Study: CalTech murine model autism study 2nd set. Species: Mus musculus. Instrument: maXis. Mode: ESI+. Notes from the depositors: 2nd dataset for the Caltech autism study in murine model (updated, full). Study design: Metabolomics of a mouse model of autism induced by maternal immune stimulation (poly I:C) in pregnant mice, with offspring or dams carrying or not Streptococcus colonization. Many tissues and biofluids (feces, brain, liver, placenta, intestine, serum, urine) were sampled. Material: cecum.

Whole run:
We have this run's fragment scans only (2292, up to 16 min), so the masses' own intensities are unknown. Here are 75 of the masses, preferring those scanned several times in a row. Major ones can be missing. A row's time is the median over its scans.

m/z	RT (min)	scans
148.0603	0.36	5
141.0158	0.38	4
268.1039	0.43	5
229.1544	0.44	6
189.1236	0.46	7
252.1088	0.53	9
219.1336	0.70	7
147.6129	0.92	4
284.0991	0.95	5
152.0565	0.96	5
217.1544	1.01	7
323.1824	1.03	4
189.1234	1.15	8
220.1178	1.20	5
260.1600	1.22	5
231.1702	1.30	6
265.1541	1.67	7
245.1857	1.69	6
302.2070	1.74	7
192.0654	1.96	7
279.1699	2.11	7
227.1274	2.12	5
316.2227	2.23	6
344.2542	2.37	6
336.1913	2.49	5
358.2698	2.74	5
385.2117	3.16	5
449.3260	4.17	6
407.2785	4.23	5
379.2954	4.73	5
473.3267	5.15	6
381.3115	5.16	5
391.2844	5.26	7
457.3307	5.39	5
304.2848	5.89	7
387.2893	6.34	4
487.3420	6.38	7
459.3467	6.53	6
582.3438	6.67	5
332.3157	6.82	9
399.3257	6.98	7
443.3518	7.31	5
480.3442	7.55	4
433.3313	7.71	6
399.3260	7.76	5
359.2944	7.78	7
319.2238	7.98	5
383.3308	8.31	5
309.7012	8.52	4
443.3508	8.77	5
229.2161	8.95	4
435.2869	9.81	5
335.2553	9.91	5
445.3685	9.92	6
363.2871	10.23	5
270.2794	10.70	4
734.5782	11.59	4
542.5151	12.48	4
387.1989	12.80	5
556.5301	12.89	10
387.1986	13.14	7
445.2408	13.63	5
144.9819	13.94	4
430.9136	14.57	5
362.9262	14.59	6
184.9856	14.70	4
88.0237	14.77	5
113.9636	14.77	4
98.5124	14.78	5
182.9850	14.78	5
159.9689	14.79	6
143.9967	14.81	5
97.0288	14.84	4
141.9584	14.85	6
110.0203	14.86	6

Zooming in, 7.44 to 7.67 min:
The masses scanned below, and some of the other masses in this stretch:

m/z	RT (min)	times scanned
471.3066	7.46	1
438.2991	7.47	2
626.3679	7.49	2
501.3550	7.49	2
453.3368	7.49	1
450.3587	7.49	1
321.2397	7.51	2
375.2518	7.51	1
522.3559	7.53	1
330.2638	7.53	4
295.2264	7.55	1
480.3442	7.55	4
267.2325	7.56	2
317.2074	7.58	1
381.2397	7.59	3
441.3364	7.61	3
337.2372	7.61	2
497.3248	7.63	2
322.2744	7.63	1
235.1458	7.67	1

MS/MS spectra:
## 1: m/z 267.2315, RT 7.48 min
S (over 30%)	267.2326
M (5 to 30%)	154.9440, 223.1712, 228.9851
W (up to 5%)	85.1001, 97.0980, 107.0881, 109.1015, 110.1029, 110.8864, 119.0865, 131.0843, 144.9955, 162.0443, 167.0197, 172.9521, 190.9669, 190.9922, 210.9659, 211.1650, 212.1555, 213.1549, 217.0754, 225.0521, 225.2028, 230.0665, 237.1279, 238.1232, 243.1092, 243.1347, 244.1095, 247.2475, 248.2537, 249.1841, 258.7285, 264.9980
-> Small ions: 109.1015 C8H13+, 85.1001 C6H13+. No formula scored well. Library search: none.

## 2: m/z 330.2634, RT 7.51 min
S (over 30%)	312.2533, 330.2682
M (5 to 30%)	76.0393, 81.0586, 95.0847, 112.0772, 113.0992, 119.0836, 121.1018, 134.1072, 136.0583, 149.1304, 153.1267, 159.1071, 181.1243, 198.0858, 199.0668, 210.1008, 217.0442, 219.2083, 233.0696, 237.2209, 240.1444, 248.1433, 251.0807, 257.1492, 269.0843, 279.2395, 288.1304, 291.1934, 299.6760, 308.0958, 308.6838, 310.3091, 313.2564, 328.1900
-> C18H36NO4+; most likely C18H35NO4 as [M+H]+. No structure assigned. Estimated probability 0.88.
Chance of each structure for C18H35NO4 [M+H]+:
0.31 3-hydroxyhexadecanoyl glycine, CCCCCCCCCCCCCC(O)CC(=O)NCC(=O)O
0.69 other
Annotated peaks:
76.0393 C2H6NO2+
95.0847 C7H11+
121.1018 C9H13+
153.1267 C10H17O+
237.2209 C16H29O+ (C2H7NO3 lost)
312.2533 C18H34NO3+ (H2O lost)

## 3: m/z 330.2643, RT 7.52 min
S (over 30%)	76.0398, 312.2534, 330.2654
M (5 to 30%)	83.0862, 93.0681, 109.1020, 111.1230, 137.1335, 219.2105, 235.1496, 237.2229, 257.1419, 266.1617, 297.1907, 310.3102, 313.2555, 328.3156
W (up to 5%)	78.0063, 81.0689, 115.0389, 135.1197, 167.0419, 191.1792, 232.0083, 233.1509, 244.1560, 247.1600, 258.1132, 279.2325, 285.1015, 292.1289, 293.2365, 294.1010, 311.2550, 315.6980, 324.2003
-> [M+H]+ of C18H35NO4; a weak lead is 3-hydroxyhexadecanoyl glycine, CCCCCCCCCCCCCC(O)CC(=O)NCC(=O)O or something close to it. This scan alone may not settle the call. Estimated probability 0.54.
Chance of each structure for C18H35NO4 [M+H]+:
0.19 3-hydroxyhexadecanoyl glycine, CCCCCCCCCCCCCC(O)CC(=O)NCC(=O)O
0.81 other
Annotated peaks:
76.0398 C2H6NO2+
81.0689 C6H9+
83.0862 C6H11+
109.1020 C8H13+
115.0389 C5H7O3+
137.1335 C10H17+
219.2105 C16H27+
237.2229 C16H29O+ (C2H7NO3 lost)
244.1560 C12H22NO4+ (C6H14 lost)
312.2534 C18H34NO3+ (H2O lost)
330.2654 C18H36NO4+ (precursor)

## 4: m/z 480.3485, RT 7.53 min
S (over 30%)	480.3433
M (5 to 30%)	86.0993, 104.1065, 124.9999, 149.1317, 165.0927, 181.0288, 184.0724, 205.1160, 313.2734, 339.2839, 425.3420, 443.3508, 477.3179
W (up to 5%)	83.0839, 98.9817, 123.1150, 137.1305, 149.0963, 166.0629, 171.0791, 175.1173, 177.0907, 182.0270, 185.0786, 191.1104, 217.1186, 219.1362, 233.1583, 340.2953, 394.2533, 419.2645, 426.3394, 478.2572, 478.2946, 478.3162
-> A weak lead: LPC O-16:1, C24H50NO6P, [M+H]+. Estimated probability 0.58.
Annotated peaks:
104.1065 C5H14NO+
124.9999 C2H6O4P+
149.0963 C10H13O+
149.1317 C11H17+
166.0629 C5H13NO3P+
171.0791 C5H16O4P+
177.0907 C11H13O2+
184.0724 C5H15NO4P+
313.2734 C19H37O3+
425.3420 C22H50O5P+ (C2HNO lost)
480.3433 C24H51NO6P+ (precursor)

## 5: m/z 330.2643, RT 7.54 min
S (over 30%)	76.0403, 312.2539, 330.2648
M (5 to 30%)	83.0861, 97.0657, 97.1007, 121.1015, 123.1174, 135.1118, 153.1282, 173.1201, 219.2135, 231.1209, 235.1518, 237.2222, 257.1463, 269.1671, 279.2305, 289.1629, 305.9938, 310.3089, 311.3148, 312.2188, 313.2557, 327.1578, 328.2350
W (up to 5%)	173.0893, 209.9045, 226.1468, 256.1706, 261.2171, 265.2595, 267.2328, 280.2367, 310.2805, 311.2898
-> [M+H]+ of C18H35NO4; a weak lead is 3-hydroxyhexadecanoyl glycine, CCCCCCCCCCCCCC(O)CC(=O)NCC(=O)O or something close to it. Estimated probability 0.58. Class: Carboxylic acids and derivatives.
Chance of each structure for C18H35NO4 [M+H]+:
0.19 3-hydroxyhexadecanoyl glycine, CCCCCCCCCCCCCC(O)CC(=O)NCC(=O)O
0.81 other
Annotated peaks:
76.0403 C2H6NO2+
83.0861 C6H11+
97.0657 C6H9O+
97.1007 C7H13+
121.1015 C9H13+
123.1174 C9H15+
153.1282 C10H17O+
237.2222 C16H29O+ (C2H7NO3 lost)
267.2328 C17H31O2+ (CH5NO2 lost)
312.2539 C18H34NO3+ (H2O lost)
330.2648 C18H36NO4+ (precursor)

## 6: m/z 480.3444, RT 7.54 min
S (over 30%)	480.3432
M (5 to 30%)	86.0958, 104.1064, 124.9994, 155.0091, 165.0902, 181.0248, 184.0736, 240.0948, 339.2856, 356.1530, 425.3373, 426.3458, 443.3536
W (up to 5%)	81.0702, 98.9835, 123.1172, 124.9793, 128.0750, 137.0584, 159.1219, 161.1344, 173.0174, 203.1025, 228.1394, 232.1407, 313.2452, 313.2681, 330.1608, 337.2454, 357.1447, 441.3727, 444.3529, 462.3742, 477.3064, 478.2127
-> C24H51NO6P+; most likely C24H50NO6P as [M+H]+. No structure assigned. Estimated probability 0.83. Class: Glycerophospholipids.
Chance of each structure for C24H50NO6P [M+H]+:
0.10 CCCCCCCCCCCCCCC=COCC(CO)OP(=O)([O-])OCC[N+](C)(C)C
0.90 other
Annotated peaks:
81.0702 C6H9+
86.0958 C5H12N+
98.9835 H4O4P+
104.1064 C5H14NO+
123.1172 C9H15+
124.9994 C2H6O4P+
165.0902 C10H13O2+
181.0248 C5H10O5P+
184.0736 C5H15NO4P+
228.1394 C15H18NO+
425.3373 C22H50O5P+ (C2HNO lost)
480.3432 C24H51NO6P+ (precursor)

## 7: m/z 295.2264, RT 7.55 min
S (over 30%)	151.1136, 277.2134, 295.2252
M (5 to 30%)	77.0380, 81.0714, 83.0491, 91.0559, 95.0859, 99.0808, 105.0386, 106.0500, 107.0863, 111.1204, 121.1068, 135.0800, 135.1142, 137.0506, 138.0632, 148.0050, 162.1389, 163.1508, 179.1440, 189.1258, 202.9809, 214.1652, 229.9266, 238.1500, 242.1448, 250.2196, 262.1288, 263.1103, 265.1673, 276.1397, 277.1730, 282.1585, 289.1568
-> Composition C18H31O3+; not identified further.

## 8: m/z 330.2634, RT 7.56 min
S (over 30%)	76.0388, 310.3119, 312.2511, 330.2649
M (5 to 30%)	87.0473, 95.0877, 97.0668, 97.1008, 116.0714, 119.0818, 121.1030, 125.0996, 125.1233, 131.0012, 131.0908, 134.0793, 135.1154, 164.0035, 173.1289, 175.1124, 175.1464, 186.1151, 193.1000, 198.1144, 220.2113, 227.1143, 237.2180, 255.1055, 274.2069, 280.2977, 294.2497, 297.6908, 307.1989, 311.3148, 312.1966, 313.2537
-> [M+H]+ of C18H35NO4; a weak lead is 3-hydroxyhexadecanoyl glycine, CCCCCCCCCCCCCC(O)CC(=O)NCC(=O)O or something close to it. Estimated probability 0.58.
Chance of each structure for C18H35NO4 [M+H]+:
0.21 3-hydroxyhexadecanoyl glycine, CCCCCCCCCCCCCC(O)CC(=O)NCC(=O)O
0.79 other
Annotated peaks:
76.0388 C2H6NO2+
97.1008 C7H13+
116.0714 C5H10NO2+
175.1124 C12H15O+
312.2511 C18H34NO3+ (H2O lost)
330.2649 C18H36NO4+ (precursor)

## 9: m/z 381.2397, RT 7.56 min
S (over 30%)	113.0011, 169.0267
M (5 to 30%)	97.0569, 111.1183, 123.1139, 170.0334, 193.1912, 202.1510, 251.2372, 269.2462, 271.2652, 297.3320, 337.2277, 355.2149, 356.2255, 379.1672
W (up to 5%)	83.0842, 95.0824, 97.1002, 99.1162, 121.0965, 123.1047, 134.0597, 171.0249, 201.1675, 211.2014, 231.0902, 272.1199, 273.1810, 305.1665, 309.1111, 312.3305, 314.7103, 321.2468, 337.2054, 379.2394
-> Tentative composition C18H38O6P+. This scan alone may not settle the call. Estimated probability 0.72.
Annotated peaks:
97.1002 C7H13+
99.1162 C7H15+
113.0011 CH6O4P+
169.0267 C4H10O5P+
251.2372 C17H31O+
269.2462 C17H33O2+
271.2652 C17H35O2+

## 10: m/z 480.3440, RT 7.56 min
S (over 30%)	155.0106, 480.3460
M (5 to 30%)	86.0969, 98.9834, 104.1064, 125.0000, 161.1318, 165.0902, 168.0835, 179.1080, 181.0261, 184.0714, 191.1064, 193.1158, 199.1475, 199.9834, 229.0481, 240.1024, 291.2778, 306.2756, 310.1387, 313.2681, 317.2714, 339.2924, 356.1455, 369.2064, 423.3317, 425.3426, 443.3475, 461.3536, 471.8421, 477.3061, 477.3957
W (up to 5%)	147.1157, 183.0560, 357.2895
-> A weak lead: LPC O-16:1, C24H50NO6P, [M+H]+.

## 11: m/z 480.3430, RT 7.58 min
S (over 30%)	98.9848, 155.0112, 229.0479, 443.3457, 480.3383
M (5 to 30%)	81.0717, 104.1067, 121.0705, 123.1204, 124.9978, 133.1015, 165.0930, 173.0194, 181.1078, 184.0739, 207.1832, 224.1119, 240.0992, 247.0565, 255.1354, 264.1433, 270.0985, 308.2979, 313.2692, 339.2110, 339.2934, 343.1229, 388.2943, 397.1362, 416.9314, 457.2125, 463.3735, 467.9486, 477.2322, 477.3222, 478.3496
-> Small ions: 133.1015 C10H13+, 104.1067 C5H14NO+. Commonly read as 104.1067 (choline), though other structures fit. No formula scored well. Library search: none.

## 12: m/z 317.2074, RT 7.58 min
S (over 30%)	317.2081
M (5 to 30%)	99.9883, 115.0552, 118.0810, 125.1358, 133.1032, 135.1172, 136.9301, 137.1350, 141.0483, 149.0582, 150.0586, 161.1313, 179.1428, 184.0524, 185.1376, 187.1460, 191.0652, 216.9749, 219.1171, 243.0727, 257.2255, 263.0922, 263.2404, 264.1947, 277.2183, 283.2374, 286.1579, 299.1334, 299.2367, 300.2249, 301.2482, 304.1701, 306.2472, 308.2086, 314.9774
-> Tentative composition C18H30NaO3+. This ion alone may not settle the call.

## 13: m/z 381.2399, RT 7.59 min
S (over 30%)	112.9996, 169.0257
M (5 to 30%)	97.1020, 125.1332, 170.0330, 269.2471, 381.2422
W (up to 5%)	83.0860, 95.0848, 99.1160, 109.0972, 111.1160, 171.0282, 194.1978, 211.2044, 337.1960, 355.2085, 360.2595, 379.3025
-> Tentative composition C18H38O6P+. This scan alone may not settle the call. Estimated probability 0.73.
Annotated peaks:
97.1020 C7H13+
111.1160 C8H15+
112.9996 CH6O4P+
125.1332 C9H17+
169.0257 C4H10O5P+
269.2471 C17H33O2+
381.2422 C18H38O6P+ (precursor)

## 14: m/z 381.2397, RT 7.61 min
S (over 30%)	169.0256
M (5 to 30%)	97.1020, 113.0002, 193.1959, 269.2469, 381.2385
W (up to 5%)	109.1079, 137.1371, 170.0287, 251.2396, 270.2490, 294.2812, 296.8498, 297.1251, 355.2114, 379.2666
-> Tentative composition C18H38O6P+. This scan alone may not settle the call. Estimated probability 0.74.
Annotated peaks:
97.1020 C7H13+
113.0002 CH6O4P+
169.0256 C4H10O5P+
193.1959 C14H25+
269.2469 C17H33O2+
381.2385 C18H38O6P+ (precursor)

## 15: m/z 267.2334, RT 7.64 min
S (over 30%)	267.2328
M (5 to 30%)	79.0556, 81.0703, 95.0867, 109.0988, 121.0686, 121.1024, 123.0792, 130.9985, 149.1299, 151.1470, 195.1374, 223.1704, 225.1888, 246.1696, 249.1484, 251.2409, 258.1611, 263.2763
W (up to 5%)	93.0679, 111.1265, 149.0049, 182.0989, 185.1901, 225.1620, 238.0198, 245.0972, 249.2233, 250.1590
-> Tentative composition C17H31O2+.

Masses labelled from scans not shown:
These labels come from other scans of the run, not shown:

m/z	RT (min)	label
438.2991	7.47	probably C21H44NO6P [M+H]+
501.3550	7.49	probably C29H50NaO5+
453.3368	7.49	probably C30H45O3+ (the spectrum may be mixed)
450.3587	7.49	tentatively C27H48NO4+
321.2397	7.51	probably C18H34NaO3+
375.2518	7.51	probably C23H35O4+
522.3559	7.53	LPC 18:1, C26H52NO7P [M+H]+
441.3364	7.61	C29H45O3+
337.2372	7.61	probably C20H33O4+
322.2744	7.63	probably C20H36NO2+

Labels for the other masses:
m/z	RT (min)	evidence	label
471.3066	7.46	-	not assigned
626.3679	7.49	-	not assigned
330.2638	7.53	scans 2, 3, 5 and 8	tentatively 3-hydroxyhexadecanoyl glycine or an isomer, C18H35NO4 [M+H]+
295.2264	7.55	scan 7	probably C18H31O3+
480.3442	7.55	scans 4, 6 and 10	tentatively LPC O-16:1, C24H50NO6P [M+H]+
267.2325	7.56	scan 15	tentatively C17H31O2+
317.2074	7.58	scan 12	tentatively C18H30NaO3+
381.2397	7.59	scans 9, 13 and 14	tentatively C18H38O6P+
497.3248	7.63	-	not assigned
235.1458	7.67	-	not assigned